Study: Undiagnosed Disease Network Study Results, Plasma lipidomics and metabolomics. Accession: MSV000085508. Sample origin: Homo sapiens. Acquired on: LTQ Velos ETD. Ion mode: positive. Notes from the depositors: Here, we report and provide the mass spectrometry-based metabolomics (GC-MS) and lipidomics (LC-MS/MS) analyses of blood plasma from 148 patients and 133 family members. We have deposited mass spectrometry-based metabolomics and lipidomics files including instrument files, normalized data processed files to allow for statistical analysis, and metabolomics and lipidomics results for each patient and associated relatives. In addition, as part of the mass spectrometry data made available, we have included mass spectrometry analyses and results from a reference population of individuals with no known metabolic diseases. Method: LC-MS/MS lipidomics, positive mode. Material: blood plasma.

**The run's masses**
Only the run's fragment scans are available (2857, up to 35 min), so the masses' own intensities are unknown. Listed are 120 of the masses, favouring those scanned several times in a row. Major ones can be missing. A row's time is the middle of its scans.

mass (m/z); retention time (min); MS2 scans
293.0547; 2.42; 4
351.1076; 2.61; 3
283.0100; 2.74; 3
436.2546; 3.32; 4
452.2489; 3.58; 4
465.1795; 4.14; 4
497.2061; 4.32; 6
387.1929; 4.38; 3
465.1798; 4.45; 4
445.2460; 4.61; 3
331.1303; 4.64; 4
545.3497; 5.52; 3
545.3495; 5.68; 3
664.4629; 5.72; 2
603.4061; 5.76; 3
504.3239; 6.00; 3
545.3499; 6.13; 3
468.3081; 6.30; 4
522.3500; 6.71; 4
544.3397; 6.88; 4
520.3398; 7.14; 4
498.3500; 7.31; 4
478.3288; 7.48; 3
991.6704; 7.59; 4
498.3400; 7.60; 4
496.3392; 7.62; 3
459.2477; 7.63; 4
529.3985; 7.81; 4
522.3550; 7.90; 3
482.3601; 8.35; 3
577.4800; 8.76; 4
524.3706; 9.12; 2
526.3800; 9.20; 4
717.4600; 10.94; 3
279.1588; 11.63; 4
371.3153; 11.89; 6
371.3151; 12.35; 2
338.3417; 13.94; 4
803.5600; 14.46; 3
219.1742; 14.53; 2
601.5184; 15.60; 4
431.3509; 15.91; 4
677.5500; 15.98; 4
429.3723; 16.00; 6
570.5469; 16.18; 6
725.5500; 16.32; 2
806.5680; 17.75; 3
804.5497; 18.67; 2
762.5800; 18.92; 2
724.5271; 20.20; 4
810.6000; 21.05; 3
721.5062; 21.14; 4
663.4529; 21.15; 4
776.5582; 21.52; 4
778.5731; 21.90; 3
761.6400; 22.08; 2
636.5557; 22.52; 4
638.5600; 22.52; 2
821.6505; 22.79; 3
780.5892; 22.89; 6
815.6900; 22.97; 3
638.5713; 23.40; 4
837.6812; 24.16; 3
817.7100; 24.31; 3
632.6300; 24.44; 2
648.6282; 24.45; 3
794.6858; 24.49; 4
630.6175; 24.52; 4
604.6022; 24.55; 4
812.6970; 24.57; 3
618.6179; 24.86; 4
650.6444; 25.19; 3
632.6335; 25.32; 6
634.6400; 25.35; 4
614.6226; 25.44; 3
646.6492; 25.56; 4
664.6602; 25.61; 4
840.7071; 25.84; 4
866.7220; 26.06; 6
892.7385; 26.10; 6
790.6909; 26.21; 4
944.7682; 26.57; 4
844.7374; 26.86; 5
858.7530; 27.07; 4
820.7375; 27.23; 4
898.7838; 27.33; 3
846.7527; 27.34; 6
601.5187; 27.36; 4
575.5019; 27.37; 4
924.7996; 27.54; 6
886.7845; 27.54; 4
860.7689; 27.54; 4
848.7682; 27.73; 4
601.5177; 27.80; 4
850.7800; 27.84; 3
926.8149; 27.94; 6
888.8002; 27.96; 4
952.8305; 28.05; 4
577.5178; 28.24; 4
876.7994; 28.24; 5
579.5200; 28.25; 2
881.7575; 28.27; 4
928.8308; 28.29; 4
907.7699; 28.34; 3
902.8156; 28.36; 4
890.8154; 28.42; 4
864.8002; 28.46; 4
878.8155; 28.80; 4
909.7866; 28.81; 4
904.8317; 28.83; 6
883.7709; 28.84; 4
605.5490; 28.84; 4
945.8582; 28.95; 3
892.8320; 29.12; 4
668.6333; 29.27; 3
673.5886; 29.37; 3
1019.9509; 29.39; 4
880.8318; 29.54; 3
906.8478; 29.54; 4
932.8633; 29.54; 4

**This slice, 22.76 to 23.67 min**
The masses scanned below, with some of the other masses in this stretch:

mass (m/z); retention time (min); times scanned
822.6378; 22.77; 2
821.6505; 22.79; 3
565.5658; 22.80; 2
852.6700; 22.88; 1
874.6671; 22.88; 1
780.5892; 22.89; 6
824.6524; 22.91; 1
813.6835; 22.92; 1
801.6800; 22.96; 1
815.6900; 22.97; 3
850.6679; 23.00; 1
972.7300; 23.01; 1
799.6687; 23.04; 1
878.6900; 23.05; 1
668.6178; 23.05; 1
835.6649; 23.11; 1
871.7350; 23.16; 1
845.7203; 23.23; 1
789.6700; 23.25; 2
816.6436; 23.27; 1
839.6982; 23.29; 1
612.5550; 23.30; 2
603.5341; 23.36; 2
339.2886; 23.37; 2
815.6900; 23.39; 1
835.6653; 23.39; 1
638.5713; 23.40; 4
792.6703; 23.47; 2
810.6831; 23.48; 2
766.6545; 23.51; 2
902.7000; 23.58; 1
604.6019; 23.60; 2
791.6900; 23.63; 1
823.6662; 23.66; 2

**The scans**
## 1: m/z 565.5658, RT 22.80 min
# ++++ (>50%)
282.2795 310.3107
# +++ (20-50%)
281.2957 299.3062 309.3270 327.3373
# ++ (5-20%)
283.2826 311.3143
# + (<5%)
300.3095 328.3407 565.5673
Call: [M+H]+ of C36H72N2O2; probably N-[2-(hexadecanoylamino)ethyl]octadecanamide, CCCCCCCCCCCCCCCCCC(=O)NCCNC(=O)CCCCCCCCCCCCCCC or a near isomer. Estimated probability 0.73.
Fragment ions: 565.5673 = C36H73N2O2+ (precursor) | 327.3373 = C20H43N2O+ | 310.3107 = C20H40NO+ | 309.3270 = C20H41N2+ | 299.3062 = C18H39N2O+ | 282.2795 = C18H36NO+ | 281.2957 = C18H37N2+

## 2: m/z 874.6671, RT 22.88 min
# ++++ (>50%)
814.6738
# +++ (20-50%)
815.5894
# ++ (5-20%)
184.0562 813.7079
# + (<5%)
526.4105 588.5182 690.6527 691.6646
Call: Best ion formula, uncertain: C52H93NO7P+. This scan alone may not settle the call.

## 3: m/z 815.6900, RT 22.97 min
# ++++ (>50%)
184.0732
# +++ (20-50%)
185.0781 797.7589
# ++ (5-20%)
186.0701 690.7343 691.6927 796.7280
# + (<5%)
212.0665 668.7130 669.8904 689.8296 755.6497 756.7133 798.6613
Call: Best ion formula, uncertain: C47H94N2O6P+. The selected precursor is its M+2 isotope peak. Estimated probability 0.72.

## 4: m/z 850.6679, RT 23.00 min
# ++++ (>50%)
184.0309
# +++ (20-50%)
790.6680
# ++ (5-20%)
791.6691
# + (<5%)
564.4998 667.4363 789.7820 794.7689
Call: A weak lead: PC 42:3, C50H94NO8P, [M+H-H2O]+. This scan alone may not settle the call. Estimated probability 0.67.
Fragment ions: 791.6691 = C49H92O5P+ (CHNO2 lost)

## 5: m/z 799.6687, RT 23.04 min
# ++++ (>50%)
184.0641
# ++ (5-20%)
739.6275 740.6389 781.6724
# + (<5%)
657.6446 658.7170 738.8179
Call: Likely formula C46H91N2O6P ([M+H]+, ion C46H92N2O6P+). This scan alone may not settle the call. Estimated probability 0.93.

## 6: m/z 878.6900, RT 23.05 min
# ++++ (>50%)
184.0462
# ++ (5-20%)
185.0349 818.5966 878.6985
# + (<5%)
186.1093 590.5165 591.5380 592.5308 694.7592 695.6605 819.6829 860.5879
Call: Best ion formula, uncertain: C52H95NO7P+. The selected precursor is its M+2 isotope peak.

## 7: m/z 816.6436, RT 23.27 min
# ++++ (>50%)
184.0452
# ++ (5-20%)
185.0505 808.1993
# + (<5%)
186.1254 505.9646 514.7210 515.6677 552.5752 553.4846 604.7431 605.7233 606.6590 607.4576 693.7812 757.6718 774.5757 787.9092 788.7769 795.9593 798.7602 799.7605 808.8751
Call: Best ion formula, uncertain: C46H91NO8P+. This scan alone may not settle the call.

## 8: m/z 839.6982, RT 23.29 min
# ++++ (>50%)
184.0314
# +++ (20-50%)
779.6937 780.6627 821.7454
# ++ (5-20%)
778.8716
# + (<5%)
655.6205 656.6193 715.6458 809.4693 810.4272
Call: Probably SM 44:3;O2, C49H95N2O6P, as [M+H]+. This scan alone may not settle the call. Estimated probability 0.74.
Fragment ions: 780.6627 = C47H91NO5P+ (C2H5NO lost)

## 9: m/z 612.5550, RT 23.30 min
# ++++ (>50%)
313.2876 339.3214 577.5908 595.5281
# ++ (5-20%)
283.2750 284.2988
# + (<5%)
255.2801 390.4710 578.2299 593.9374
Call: Best ion formula, uncertain: C37H74NO5+. This scan alone may not settle the call.

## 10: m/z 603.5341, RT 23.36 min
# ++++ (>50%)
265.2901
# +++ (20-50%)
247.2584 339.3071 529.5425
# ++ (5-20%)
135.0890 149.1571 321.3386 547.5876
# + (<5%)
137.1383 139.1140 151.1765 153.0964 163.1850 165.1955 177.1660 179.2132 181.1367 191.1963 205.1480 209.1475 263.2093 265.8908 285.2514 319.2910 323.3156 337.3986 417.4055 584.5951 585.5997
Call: Best ion formula, uncertain: C39H71O4+.

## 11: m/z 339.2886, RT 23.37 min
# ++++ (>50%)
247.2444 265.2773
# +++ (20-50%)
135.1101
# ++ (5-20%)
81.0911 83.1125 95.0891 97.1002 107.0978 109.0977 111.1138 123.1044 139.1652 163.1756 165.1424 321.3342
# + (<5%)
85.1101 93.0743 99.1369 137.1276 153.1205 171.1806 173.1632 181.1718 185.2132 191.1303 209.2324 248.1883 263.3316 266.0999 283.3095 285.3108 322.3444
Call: Ion formula C21H39O3+; adduct and structure open. This scan alone may not settle the call. Some main peaks are unassigned, so the spectrum may be mixed.

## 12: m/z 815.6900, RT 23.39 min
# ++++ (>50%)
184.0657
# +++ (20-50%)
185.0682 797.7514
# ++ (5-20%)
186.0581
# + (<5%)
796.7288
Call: A weak lead: SM 42:2;O2, C47H93N2O6P, [M+H]+. The selected precursor is its M+2 isotope peak. Estimated probability 0.69.

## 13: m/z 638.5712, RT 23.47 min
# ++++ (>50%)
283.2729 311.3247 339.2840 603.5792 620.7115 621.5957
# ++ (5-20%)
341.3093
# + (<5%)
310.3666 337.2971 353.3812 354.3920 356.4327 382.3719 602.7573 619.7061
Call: Best ion formula, uncertain: C39H76NO5+. Some main peaks are unassigned, so the spectrum may be mixed.

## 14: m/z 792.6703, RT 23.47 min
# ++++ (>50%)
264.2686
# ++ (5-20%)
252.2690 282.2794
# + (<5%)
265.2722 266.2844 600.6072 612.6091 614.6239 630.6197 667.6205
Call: Probably HexCer 42:2;O2, C48H91NO8, as [M+H-H2O]+. Estimated probability 0.82.
Fragment ions: 614.6239 = C42H80NO+ (C6H10O6 lost) | 282.2794 = C18H36NO+ | 264.2686 = C18H34N+ | 252.2690 = C17H34N+

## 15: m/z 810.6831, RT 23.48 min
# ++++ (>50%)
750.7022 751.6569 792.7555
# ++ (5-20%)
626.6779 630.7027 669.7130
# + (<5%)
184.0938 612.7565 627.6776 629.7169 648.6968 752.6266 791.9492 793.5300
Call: Best ion formula, uncertain: C48H92NO8+. This scan alone may not settle the call.

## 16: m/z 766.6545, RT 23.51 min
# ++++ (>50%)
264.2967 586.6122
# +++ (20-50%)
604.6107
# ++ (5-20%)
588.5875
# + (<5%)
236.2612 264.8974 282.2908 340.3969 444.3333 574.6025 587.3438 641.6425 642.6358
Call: Ion formula C46H88NO7+; adduct and structure open. This scan alone may not settle the call.

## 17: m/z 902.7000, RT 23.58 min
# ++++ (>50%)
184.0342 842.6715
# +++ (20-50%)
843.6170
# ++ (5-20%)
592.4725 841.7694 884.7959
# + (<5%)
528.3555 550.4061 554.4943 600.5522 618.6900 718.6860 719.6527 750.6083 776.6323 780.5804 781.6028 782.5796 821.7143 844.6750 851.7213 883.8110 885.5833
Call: Best ion formula, uncertain: C54H97NO7P+. This scan alone may not settle the call.

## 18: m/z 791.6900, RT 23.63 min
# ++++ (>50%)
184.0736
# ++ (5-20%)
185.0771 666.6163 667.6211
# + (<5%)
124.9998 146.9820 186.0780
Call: A weak lead: PE-Cer 43:0;O2, C45H93N2O6P, [M+H]+. The selected precursor is its M+2 isotope peak. Estimated probability 0.57.

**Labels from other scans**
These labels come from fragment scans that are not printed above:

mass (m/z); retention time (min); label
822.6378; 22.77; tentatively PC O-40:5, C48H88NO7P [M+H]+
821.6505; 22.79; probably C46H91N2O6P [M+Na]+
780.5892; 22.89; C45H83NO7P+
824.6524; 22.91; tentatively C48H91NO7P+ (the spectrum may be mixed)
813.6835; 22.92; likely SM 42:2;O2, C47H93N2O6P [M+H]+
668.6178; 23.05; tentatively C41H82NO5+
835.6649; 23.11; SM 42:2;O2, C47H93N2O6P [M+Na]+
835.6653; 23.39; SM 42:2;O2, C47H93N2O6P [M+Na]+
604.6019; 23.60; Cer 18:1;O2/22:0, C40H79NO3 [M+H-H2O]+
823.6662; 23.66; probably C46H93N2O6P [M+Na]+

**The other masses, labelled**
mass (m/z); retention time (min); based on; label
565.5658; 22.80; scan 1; likely N-[2-(hexadecanoylamino)ethyl]octadecanamide or an isomer, C36H72N2O2 [M+H]+, usually a lab contaminant
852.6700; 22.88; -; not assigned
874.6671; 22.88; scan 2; tentatively C52H93NO7P+
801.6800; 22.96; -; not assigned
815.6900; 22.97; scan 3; perhaps an isotope peak of C47H94N2O6P+
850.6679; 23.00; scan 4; tentatively PC 42:3, C50H94NO8P [M+H-H2O]+
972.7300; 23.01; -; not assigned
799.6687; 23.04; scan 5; probably C46H91N2O6P [M+H]+
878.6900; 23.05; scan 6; perhaps an isotope peak of C52H95NO7P+
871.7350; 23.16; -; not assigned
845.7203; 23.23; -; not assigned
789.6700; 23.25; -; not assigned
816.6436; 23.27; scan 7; tentatively C46H91NO8P+
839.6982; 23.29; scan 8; likely SM 44:3;O2, C49H95N2O6P [M+H]+
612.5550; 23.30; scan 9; tentatively C37H74NO5+
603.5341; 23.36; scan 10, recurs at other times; tentatively C39H71O4+ (perhaps background, or a peak's tail)
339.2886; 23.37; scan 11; probably C21H39O3+ (the spectrum may be mixed)
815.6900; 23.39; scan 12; perhaps an isotope peak of C47H94N2O6P+
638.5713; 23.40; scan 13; tentatively C39H76NO5+ (the spectrum may be mixed)
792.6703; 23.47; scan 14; likely HexCer 42:2;O2, C48H91NO8 [M+H-H2O]+
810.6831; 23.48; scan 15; tentatively C48H92NO8+
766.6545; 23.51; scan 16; probably C46H88NO7+
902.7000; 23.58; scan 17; tentatively C54H97NO7P+
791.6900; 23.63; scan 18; perhaps an isotope peak of C45H94N2O6P+